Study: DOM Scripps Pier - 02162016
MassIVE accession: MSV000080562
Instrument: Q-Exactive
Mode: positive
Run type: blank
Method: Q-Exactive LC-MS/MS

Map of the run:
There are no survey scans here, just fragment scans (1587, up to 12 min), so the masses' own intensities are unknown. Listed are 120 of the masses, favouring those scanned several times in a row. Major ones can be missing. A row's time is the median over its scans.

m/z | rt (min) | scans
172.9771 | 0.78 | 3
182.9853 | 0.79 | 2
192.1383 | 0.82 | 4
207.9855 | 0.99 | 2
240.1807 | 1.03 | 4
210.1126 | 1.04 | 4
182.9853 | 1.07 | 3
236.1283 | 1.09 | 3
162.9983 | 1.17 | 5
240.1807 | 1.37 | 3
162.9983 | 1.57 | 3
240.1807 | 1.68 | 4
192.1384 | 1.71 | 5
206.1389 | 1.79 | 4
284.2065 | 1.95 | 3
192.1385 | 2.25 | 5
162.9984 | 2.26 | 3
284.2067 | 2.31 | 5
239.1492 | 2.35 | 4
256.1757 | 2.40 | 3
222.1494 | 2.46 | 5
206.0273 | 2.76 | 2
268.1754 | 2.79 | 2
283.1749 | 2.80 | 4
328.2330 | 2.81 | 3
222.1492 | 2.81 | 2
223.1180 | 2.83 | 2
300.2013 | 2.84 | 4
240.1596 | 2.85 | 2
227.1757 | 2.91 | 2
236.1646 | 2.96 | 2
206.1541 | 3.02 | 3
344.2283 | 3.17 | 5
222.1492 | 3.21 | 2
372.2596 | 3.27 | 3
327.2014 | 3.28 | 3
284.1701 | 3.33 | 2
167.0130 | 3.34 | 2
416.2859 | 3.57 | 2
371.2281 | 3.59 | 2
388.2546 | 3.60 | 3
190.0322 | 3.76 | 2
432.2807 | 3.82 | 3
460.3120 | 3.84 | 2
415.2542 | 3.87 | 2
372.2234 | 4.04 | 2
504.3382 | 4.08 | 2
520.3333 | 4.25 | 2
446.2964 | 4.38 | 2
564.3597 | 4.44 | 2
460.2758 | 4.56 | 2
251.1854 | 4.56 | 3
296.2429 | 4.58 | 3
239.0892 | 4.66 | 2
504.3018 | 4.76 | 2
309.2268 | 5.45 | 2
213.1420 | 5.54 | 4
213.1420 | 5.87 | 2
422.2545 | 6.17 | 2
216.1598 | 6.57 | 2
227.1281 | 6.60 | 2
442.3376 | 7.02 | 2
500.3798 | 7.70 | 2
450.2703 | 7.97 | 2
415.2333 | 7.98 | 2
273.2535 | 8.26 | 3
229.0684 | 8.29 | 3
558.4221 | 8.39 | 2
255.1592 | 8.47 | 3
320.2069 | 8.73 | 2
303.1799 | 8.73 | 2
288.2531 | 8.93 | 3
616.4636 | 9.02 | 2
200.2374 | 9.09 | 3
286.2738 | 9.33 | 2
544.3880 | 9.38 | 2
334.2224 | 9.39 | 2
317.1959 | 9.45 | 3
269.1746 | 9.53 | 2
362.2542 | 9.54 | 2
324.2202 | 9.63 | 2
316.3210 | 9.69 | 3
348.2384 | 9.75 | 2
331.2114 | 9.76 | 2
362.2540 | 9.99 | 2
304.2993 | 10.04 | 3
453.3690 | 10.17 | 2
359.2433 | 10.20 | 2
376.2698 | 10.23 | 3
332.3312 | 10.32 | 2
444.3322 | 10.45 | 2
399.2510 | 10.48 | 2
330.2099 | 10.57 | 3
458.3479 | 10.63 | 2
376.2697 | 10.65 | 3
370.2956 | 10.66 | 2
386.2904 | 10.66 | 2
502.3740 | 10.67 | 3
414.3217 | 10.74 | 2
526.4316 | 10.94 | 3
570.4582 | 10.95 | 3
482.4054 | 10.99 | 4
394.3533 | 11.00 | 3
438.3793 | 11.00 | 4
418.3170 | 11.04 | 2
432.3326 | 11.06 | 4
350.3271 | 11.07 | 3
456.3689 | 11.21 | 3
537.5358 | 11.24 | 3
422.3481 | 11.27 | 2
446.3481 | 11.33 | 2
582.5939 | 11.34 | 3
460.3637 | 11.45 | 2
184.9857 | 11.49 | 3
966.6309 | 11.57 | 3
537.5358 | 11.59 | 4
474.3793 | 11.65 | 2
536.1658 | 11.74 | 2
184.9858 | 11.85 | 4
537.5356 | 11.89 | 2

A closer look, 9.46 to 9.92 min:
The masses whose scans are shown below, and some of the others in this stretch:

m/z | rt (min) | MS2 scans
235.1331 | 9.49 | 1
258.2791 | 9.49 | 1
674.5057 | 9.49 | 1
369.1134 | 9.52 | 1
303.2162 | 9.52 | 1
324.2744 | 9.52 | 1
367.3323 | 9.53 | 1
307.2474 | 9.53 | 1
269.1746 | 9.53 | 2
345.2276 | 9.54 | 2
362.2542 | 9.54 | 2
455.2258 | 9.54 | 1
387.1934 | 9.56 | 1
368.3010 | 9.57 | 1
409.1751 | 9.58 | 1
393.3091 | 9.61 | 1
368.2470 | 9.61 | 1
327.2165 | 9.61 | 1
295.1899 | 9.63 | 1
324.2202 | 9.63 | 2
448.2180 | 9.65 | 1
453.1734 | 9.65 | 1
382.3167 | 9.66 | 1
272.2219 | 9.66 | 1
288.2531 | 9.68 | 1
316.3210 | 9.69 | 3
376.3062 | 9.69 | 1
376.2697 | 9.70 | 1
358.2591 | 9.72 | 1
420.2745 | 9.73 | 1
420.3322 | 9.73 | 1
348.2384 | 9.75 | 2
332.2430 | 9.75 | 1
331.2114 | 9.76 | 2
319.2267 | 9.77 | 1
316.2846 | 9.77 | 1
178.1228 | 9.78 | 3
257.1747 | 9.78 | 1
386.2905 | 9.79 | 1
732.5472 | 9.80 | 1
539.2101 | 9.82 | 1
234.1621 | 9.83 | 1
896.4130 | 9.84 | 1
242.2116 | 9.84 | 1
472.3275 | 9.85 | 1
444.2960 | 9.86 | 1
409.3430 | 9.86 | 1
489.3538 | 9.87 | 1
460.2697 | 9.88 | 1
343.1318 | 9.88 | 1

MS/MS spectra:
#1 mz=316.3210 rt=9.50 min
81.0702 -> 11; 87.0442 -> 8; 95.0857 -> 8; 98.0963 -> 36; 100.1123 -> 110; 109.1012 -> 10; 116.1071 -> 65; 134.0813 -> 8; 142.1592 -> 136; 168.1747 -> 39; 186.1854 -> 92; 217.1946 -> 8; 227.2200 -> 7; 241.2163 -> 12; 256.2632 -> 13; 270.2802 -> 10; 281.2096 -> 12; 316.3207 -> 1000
C19H42NO2+; most likely C19H41NO2 as [M+H]+. No structure assigned.
Possible structures for C19H41NO2 [M+H]+ (probability):
- 1-(dibutylamino)-3-octoxypropan-2-ol, CCCCCCCCOCC(O)CN(CCCC)CCCC: 41%
- not listed: 59%
Peak assignments:
- 316.3207 precursor
- 270.2802 C17H36NO+ (loss of C2H6O)
- 256.2632 C16H34NO+ (loss of C3H8O)
- 186.1854 C11H24NO+
- 168.1747 C11H22N+
- 142.1592 C9H20N+
- 116.1071 C6H14NO+
- 109.1012 C8H13+
- 100.1123 C6H14N+
- 98.0963 C6H12N+
- 95.0857 C7H11+
- 87.0442 C4H7O2+
- 81.0702 C6H9+

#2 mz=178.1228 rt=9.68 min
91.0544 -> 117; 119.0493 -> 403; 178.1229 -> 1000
The ion is C11H16NO+.
Peak assignments:
- 178.1229 precursor
- 119.0493 C8H7O+ (loss of C3H9N)
- 91.0544 C7H7+ (loss of C4H9NO)

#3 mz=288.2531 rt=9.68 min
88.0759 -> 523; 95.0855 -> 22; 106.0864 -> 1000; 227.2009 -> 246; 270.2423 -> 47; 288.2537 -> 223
[M+H]+ of C16H33NO3: Lauryl diethanolamide, CCCCCCCCCCCC(=O)N(CCO)CCO, or an isomer much like it.
Peak assignments:
- 288.2537 precursor
- 270.2423 C16H32NO2+ (loss of H2O)
- 227.2009 C14H27O2+ (loss of C2H7NO)
- 106.0864 C4H12NO2+
- 88.0759 C4H10NO+

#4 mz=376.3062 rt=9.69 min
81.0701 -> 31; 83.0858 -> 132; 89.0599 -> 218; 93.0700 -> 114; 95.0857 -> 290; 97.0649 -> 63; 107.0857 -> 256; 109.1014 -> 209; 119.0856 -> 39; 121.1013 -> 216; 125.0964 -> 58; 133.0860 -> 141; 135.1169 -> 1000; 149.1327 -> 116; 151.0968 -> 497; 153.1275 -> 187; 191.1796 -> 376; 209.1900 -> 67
C20H42NO5+; most likely C20H38O5 as [M+NH4]+. No structure assigned.
Peak assignments:
- 191.1796 C14H23+
- 153.1275 C10H17O+
- 151.0968 C6H15O4+
- 149.1327 C11H17+
- 135.1169 C10H15+
- 125.0964 C8H13O+
- 121.1013 C9H13+
- 109.1014 C8H13+
- 107.0857 C8H11+
- 97.0649 C6H9O+
- 95.0857 C7H11+
- 93.0700 C7H9+
- 83.0858 C6H11+

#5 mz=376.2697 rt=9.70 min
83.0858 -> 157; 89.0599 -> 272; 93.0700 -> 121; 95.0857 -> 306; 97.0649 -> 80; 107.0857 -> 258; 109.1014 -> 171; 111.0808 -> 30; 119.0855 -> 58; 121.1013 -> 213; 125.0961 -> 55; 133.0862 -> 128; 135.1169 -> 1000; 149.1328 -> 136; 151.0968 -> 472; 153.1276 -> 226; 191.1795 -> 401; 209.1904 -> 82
C19H38NO6+; most likely C19H34O6 as [M+NH4]+. No structure assigned.
Peak assignments:
- 209.1904 C14H25O+
- 191.1795 C14H23+
- 153.1276 C10H17O+
- 151.0968 C6H15O4+
- 149.1328 C11H17+
- 135.1169 C10H15+
- 133.0862 C6H13O3+
- 125.0961 C8H13O+
- 121.1013 C9H13+
- 119.0855 C9H11+
- 109.1014 C8H13+
- 107.0857 C8H11+
- 97.0649 C6H9O+
- 95.0857 C7H11+
- 93.0700 C7H9+
- 89.0599 C4H9O2+
- 83.0858 C6H11+

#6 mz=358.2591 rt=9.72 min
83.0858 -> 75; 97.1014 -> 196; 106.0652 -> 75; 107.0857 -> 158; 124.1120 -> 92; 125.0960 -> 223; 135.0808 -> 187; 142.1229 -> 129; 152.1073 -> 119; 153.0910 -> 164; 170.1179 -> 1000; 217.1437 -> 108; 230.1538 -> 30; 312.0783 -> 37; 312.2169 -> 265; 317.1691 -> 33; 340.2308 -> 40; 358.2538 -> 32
C19H36NO5+; most likely C19H35NO5 as [M+H]+. No structure assigned.
Peak assignments:
- 312.2169 C17H30NO4+ (loss of C2H6O)
- 217.1437 C11H21O4+
- 170.1179 C9H16NO2+
- 153.0910 C9H13O2+
- 152.1073 C9H14NO+
- 142.1229 C8H16NO+
- 135.0808 C9H11O+
- 125.0960 C8H13O+
- 124.1120 C8H14N+
- 107.0857 C8H11+
- 106.0652 C7H8N+
- 97.1014 C7H13+
- 83.0858 C6H11+

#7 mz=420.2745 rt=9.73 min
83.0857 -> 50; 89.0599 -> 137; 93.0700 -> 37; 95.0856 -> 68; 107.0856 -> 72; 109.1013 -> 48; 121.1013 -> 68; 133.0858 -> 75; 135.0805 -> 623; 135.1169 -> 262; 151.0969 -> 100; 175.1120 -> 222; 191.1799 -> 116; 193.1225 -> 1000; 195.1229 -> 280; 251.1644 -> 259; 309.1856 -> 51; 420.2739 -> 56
The ion is C24H38NO5+. Class: Benzene and substituted derivatives.
Peak assignments:
- 420.2739 precursor
- 309.1856 C21H25O2+
- 251.1644 C15H23O3+
- 195.1229 C8H19O5+
- 193.1225 C12H17O2+
- 191.1799 C14H23+
- 175.1120 C12H15O+
- 151.0969 C6H15O4+
- 135.1169 C10H15+
- 135.0805 C9H11O+
- 121.1013 C9H13+
- 109.1013 C8H13+
- 107.0856 C8H11+
- 95.0856 C7H11+
- 83.0857 C6H11+

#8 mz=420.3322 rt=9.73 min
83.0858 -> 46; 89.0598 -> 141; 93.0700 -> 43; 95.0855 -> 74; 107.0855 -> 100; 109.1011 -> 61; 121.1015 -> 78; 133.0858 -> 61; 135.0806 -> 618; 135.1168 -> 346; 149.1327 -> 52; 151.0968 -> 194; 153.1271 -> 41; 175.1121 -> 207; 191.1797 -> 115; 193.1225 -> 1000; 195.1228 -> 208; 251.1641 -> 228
Ion formula probably C22H46NO6+.
Peak assignments:
- 195.1228 C8H19O5+
- 193.1225 C12H17O2+
- 191.1797 C14H23+
- 175.1121 C12H15O+
- 153.1271 C10H17O+
- 151.0968 C6H15O4+
- 149.1327 C11H17+
- 135.1168 C10H15+
- 135.0806 C9H11O+
- 121.1015 C9H13+
- 109.1011 C8H13+
- 107.0855 C8H11+
- 95.0855 C7H11+
- 93.0700 C7H9+
- 83.0858 C6H11+

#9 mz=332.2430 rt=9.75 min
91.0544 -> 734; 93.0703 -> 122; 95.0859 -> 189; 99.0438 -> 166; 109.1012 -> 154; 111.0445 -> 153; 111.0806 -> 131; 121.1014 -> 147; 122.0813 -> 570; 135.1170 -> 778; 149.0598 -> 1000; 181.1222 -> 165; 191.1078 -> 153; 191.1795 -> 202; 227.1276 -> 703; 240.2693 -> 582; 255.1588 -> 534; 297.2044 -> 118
Ion formula probably C17H34NO5+. This spectrum alone may not be enough to confirm it.
Peak assignments:
- 255.1588 C14H23O4+
- 191.1795 C14H23+
- 181.1222 C11H17O2+
- 149.0598 C9H9O2+
- 135.1170 C10H15+
- 122.0813 C4H12NO3+
- 121.1014 C9H13+
- 111.0806 C7H11O+
- 111.0445 C6H7O2+
- 109.1012 C8H13+
- 99.0438 C5H7O2+
- 95.0859 C7H11+
- 93.0703 C7H9+
- 91.0544 C7H7+

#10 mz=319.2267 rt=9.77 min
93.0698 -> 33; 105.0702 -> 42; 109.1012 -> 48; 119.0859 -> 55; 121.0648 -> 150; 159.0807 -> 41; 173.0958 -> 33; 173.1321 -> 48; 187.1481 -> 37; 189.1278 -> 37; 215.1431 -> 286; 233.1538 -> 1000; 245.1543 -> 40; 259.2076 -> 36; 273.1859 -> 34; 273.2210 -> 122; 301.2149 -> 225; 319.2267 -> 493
The ion is C20H31O3+.
Peak assignments:
- 319.2267 precursor
- 273.2210 C19H29O+ (loss of CH2O2)
- 233.1538 C15H21O2+ (loss of C5H10O)
- 215.1431 C15H19O+
- 173.1321 C13H17+
- 159.0807 C11H11O+
- 121.0648 C8H9O+
- 119.0859 C9H11+
- 109.1012 C8H13+
- 105.0702 C8H9+

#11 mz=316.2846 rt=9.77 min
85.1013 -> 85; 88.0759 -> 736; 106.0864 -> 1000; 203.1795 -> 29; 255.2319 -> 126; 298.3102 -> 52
[M+H]+ of C18H37NO3; probably N,N-bis(2-hydroxyethyl)tetradecanamide, CCCCCCCCCCCCCC(=O)N(CCO)CCO or a near isomer. Class: Fatty Acyls.
Peak assignments:
- 255.2319 C16H31O2+ (loss of C2H7NO)
- 106.0864 C4H12NO2+
- 88.0759 C4H10NO+
- 85.1013 C6H13+

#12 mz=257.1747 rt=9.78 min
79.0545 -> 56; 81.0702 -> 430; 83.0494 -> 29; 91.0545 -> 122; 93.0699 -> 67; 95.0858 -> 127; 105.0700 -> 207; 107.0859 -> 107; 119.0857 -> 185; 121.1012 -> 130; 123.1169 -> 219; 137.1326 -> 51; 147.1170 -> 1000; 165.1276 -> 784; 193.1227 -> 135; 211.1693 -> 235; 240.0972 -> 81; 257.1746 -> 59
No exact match. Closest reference: FA 12:2;O2 ([M+H]+ 229.1434), shifted by +28.0313 (+C2H4). Likely C14H24O4, observed as [M+H]+. Likely change: C2H4 more (chain two carbons longer, or two methyls). The link is tentative.
Peak assignments:
- 257.1746 precursor
- 211.1693 C13H23O2+ (loss of CH2O2)
- 193.1227 C12H17O2+
- 165.1276 C11H17O+ (loss of C3H8O3)
- 147.1170 C11H15+
- 137.1326 C10H17+
- 123.1169 C9H15+
- 121.1012 C9H13+
- 119.0857 C9H11+
- 107.0859 C8H11+
- 105.0700 C8H9+
- 95.0858 C7H11+
- 93.0699 C7H9+
- 91.0545 C7H7+
- 83.0494 C5H7O+
- 81.0702 C6H9+
- 79.0545 C6H7+

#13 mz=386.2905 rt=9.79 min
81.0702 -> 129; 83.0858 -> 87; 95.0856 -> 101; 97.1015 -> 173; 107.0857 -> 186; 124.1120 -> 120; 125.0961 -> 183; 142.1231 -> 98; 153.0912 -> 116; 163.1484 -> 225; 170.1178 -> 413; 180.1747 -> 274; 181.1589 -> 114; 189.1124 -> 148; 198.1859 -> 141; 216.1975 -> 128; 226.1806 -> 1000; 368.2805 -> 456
C21H40NO5+; most likely C21H39NO5 as [M+H]+. No structure assigned.
Peak assignments:
- 368.2805 C21H38NO4+ (loss of H2O)
- 226.1806 C13H24NO2+
- 198.1859 C12H24NO+
- 189.1124 C9H17O4+
- 181.1589 C12H21O+
- 180.1747 C12H22N+
- 170.1178 C9H16NO2+
- 163.1484 C12H19+
- 153.0912 C9H13O2+
- 142.1231 C8H16NO+
- 125.0961 C8H13O+
- 124.1120 C8H14N+
- 107.0857 C8H11+
- 97.1015 C7H13+
- 95.0856 C7H11+
- 83.0858 C6H11+
- 81.0702 C6H9+

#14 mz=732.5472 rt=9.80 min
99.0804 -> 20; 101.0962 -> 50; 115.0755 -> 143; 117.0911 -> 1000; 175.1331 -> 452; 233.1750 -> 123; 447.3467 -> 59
[M+NH4]+ of C36H74O13, probably PPG (12), CC(O)COC(C)COC(C)COC(C)COC(C)COC(C)COC(C)COC(C)COC(C)COC(C)COC(C)COC(C)CO. Class: Organooxygen compounds.
Possible structures for C36H74O13 [M+NH4]+ (probability):
- PPG (12), CC(O)COC(C)COC(C)COC(C)COC(C)COC(C)COC(C)COC(C)COC(C)COC(C)COC(C)COC(C)CO: 89%
- not listed: 11%
Peak assignments:
- 233.1750 C12H25O4+
- 175.1331 C9H19O3+
- 117.0911 C6H13O2+
- 115.0755 C6H11O2+
- 101.0962 C6H13O+

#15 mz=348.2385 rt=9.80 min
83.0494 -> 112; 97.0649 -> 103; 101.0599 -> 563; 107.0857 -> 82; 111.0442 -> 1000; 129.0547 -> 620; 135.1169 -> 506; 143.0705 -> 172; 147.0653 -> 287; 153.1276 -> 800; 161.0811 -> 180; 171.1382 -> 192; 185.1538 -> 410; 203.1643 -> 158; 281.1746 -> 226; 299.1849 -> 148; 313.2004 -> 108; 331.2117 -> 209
C17H34NO6+; most likely C17H30O6 as [M+NH4]+. No structure assigned. Class: Fatty Acyls.
Peak assignments:
- 331.2117 C17H31O6+ (loss of NH3)
- 313.2004 C17H29O5+ (loss of H2O + NH3)
- 299.1849 C16H27O5+
- 281.1746 C16H25O4+
- 203.1643 C11H23O3+
- 185.1538 C11H21O2+
- 171.1382 C10H19O2+
- 161.0811 C7H13O4+
- 153.1276 C10H17O+
- 147.0653 C6H11O4+
- 143.0705 C7H11O3+
- 135.1169 C10H15+
- 129.0547 C6H9O3+
- 111.0442 C6H7O2+
- 107.0857 C8H11+
- 101.0599 C5H9O2+
- 97.0649 C6H9O+
- 83.0494 C5H7O+

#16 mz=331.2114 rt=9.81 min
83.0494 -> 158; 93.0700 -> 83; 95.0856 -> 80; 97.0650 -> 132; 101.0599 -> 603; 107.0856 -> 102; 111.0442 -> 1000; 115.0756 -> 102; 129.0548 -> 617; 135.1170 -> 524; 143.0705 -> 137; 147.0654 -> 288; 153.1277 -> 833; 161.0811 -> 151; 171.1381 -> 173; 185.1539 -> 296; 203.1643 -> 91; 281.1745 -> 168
Comes out with scan 15, and the two masses fit one molecule, C17H30O6, as [M+NH4]+ there and [M+H]+ here. That would make the ion C17H31O6+.
Peak assignments:
- 281.1745 C16H25O4+
- 203.1643 C11H23O3+
- 185.1539 C11H21O2+
- 171.1381 C10H19O2+
- 161.0811 C7H13O4+
- 153.1277 C10H17O+
- 147.0654 C6H11O4+
- 143.0705 C7H11O3+
- 135.1170 C10H15+
- 129.0548 C6H9O3+
- 115.0756 C6H11O2+
- 111.0442 C6H7O2+
- 107.0856 C8H11+
- 101.0599 C5H9O2+
- 97.0650 C6H9O+
- 95.0856 C7H11+
- 93.0700 C7H9+
- 83.0494 C5H7O+

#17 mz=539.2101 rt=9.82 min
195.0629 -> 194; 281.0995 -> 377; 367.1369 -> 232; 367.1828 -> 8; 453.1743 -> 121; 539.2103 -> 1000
The ion is C24H36NaO12+.
Peak assignments:
- 539.2103 precursor
- 453.1743 C20H30NaO10+ (loss of C4H6O2)
- 367.1369 C16H24NaO8+
- 281.0995 C12H18NaO6+
- 195.0629 C8H12NaO4+

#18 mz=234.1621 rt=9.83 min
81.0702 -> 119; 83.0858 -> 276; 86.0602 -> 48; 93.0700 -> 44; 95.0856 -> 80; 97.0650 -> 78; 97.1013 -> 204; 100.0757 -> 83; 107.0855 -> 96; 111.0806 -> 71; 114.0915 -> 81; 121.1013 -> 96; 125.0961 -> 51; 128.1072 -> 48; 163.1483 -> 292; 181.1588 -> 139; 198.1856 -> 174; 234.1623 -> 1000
Ion formula probably C12H25ClNO+.
Peak assignments:
- 234.1623 precursor
- 198.1856 C12H24NO+ (loss of HCl)
- 128.1072 C7H14NO+
- 125.0961 C8H13O+
- 121.1013 C9H13+
- 114.0915 C6H12NO+
- 111.0806 C7H11O+
- 107.0855 C8H11+
- 100.0757 C5H10NO+
- 97.1013 C7H13+
- 97.0650 C6H9O+
- 95.0856 C7H11+
- 93.0700 C7H9+
- 86.0602 C4H8NO+
- 83.0858 C6H11+
- 81.0702 C6H9+

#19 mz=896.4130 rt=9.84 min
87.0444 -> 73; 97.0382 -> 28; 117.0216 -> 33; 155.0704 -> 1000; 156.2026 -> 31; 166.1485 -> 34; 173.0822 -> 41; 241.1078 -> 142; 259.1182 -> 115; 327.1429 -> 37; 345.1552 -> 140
[M+NH4]+ of C40H62O21, probably CC(O)CC(=O)OC(C)CC(=O)OC(C)CC(=O)OC(C)CC(=O)OC(C)CC(=O)OC(C)CC(=O)OC(C)CC(=O)OC(C)CC(=O)OC(C)CC(=O)OC(C)CC(=O)O.
Possible structures for C40H62O21 [M+NH4]+ (probability):
- CC(O)CC(=O)OC(C)CC(=O)OC(C)CC(=O)OC(C)CC(=O)OC(C)CC(=O)OC(C)CC(=O)OC(C)CC(=O)OC(C)CC(=O)OC(C)CC(=O)OC(C)CC(=O)O: 71%
- not listed: 29%
Peak assignments:
- 345.1552 C16H25O8+
- 259.1182 C12H19O6+
- 241.1078 C12H17O5+
- 155.0704 C8H11O3+
- 87.0444 C4H7O2+

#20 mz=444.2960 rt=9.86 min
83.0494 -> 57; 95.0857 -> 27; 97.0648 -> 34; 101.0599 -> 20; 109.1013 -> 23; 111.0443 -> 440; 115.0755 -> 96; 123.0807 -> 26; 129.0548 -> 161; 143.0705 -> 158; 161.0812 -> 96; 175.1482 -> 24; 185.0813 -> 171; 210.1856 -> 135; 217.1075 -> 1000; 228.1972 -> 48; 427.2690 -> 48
The ion is C23H42NO7+.
Peak assignments:
- 427.2690 C23H39O7+ (loss of NH3)
- 228.1972 C13H26NO2+
- 217.1075 C10H17O5+
- 210.1856 C13H24NO+
- 185.0813 C9H13O4+
- 161.0812 C7H13O4+
- 143.0705 C7H11O3+
- 129.0548 C6H9O3+
- 115.0755 C6H11O2+
- 111.0443 C6H7O2+
- 83.0494 C5H7O+

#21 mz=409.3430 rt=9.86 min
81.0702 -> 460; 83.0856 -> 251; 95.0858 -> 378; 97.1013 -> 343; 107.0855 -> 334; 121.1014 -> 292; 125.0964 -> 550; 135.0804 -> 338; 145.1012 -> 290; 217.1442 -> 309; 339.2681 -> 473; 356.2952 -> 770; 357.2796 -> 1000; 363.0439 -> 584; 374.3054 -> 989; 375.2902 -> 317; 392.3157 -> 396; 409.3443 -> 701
Ion formula probably C24H45N2O3+.
Peak assignments:
- 409.3443 precursor
- 392.3157 C24H42NO3+ (loss of NH3)
- 374.3054 C24H40NO2+ (loss of H2O + NH3)
- 356.2952 C24H38NO+ (loss of 2 H2O + NH3)
- 145.1012 C11H13+
- 135.0804 C9H11O+
- 125.0964 C8H13O+
- 121.1014 C9H13+
- 107.0855 C8H11+
- 97.1013 C7H13+
- 95.0858 C7H11+
- 83.0856 C6H11+
- 81.0702 C6H9+

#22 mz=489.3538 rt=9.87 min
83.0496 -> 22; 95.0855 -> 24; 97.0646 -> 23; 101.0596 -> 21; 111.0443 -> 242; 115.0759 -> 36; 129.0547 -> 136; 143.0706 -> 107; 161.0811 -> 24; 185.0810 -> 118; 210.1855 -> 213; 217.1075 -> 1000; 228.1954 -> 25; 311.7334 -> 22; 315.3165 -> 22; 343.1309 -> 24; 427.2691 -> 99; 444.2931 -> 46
Formula candidates: C25H49N2O7+ 0.75. Under C25H49N2O7+: fragments: 217.1075 C10H17O5+, 210.1855 C13H24NO+, 185.0810 C9H13O4+, 143.0706 C7H11O3+, 129.0547 C6H9O3+, 111.0443 C6H7O2+.

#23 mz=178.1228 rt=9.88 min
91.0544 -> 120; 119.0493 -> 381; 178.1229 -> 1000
The ion is C11H16NO+.
Possible structures for C11H16NO [M]+ (probability):
- trimethyl(phenacyl)azanium, C[N+](C)(C)CC(=O)c1ccccc1: 28%
- (2-formylphenyl)methyl-trimethylazanium, C[N+](C)(C)Cc1ccccc1C=O: 18%
- [(E)-2-(4-hydroxyphenyl)ethenyl]-trimethylazanium, C[N+](C)(C)C=Cc1ccc(O)cc1: 13%
- trimethyl-(4-methylbenzoyl)azanium, Cc1ccc(C(=O)[N+](C)(C)C)cc1: 5%
- not listed: 36%
Peak assignments:
- 178.1229 precursor
- 119.0493 C8H7O+ (loss of C3H9N)
- 91.0544 C7H7+ (loss of C4H9NO)

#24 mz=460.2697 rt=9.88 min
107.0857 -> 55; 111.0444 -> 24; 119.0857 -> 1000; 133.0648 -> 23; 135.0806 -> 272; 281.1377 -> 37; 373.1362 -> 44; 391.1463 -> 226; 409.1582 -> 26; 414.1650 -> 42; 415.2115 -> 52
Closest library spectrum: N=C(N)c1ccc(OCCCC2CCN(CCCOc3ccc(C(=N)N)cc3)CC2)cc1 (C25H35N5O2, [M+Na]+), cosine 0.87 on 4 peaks; too weak to name it. Formula candidates: C26H38NO6+ 0.62. Under C26H38NO6+: assigned ions: 415.2115 C24H31O6+, 135.0806 C9H11O+, 119.0857 C9H11+, 107.0857 C8H11+.

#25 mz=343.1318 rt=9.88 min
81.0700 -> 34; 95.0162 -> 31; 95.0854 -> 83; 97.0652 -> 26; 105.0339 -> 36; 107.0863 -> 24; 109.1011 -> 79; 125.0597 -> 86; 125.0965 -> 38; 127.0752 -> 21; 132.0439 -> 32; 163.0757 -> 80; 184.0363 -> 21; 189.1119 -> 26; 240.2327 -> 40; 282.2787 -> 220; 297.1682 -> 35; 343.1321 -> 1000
Fragments with one fitting formula: 125.0965 C8H13O+, 125.0597 C7H9O2+, 109.1011 C8H13+, 107.0863 C8H11+, 97.0652 C6H9O+, 95.0854 C7H11+, 81.0700 C6H9+.

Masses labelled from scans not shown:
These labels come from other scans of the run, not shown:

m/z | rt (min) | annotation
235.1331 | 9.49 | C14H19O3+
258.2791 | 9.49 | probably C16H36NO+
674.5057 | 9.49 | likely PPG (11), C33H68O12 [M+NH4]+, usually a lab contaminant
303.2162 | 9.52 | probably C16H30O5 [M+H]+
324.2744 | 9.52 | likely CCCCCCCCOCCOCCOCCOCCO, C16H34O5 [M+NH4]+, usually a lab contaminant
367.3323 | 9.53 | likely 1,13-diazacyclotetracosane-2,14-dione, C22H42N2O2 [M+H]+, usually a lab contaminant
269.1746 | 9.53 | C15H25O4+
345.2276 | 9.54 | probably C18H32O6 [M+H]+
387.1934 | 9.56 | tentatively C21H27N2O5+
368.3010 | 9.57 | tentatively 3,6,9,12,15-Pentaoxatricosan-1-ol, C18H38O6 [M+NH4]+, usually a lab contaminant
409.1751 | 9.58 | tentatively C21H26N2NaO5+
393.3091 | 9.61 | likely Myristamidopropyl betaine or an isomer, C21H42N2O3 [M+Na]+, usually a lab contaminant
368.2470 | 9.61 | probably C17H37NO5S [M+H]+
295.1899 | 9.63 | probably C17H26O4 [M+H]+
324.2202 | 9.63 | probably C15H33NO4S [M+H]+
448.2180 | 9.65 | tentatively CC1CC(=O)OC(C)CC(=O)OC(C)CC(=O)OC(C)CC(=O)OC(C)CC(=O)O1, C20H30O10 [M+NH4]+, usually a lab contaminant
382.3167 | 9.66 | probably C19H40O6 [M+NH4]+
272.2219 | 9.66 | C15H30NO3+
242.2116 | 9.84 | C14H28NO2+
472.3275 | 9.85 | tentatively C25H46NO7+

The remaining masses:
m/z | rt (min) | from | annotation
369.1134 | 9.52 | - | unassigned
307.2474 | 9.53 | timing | probably [M+H]+ of the molecule that gives 324.2744 (likely CCCCCCCCOCCOCCOCCOCCO), usually a lab contaminant
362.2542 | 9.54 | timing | probably [M+NH4]+ of the molecule that gives 345.2276 (C18H32O6)
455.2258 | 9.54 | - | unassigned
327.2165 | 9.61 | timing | probably [M+H-H2O]+ of the molecule that gives 345.2276 (C18H32O6)
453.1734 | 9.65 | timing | probably [M+Na]+ of the molecule that gives 448.2180 (C20H30O10), usually a lab contaminant
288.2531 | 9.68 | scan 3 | Lauryl diethanolamide or an isomer, C16H33NO3 [M+H]+, usually a lab contaminant
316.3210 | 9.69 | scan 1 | probably C19H41NO2 [M+H]+
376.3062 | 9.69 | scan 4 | probably C20H38O5 [M+NH4]+
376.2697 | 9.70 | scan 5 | probably C19H34O6 [M+NH4]+
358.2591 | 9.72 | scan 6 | probably C19H35NO5 [M+H]+
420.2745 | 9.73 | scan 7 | C24H38NO5+
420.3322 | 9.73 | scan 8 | tentatively C22H46NO6+
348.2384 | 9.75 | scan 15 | probably C17H30O6 [M+NH4]+
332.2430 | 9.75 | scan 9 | tentatively C17H34NO5+
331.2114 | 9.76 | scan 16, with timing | probably [M+H]+ of the molecule that gives 348.2384 (C17H30O6)
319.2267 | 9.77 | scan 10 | C20H31O3+
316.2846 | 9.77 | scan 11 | likely N,N-bis(2-hydroxyethyl)tetradecanamide or an isomer, C18H37NO3 [M+H]+, usually a lab contaminant
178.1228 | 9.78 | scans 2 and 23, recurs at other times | C11H16NO+ (perhaps background, or a peak's tail)
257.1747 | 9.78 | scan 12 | probably C14H24O4 [M+H]+
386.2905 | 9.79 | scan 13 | probably C21H39NO5 [M+H]+
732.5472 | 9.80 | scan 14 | likely PPG (12), C36H74O13 [M+NH4]+, usually a lab contaminant
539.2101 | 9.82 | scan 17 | C24H36NaO12+
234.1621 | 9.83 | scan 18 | tentatively C12H25ClNO+
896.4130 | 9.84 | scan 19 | likely CC(O)CC(=O)OC(C)CC(=O)OC(C)CC(=O)OC(C)CC(=O)OC(C)CC(=O)OC(C)CC(=O)OC(C)CC(=O)OC(C)CC(=O)OC(C)CC(=O)OC(C)CC(=O)O, C40H62O21 [M+NH4]+
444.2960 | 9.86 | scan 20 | C23H42NO7+
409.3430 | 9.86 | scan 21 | tentatively C24H45N2O3+
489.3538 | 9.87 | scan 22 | unassigned
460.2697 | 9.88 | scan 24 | unassigned
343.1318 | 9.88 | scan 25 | unassigned

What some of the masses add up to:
- At 9.52 min, 2 masses probably come from one molecule, likely CCCCCCCCOCCOCCOCCOCCO (C16H34O5), usually a lab contaminant: 324.2744 [M+NH4]+ and 307.2474 [M+H]+.
- At 9.54 min, 3 masses probably come from one molecule, C18H32O6: 345.2276 [M+H]+, 362.2542 [M+NH4]+ and 327.2165 [M+H-H2O]+.
- At 9.65 min, 2 masses probably come from one molecule, tentatively CC1CC(=O)OC(C)CC(=O)OC(C)CC(=O)OC(C)CC(=O)OC(C)CC(=O)O1 (C20H30O10), usually a lab contaminant: 448.2180 [M+NH4]+ and 453.1734 [M+Na]+.
- At 9.75 min, 2 masses probably come from one molecule, C17H30O6: 348.2384 [M+NH4]+ and 331.2114 [M+H]+.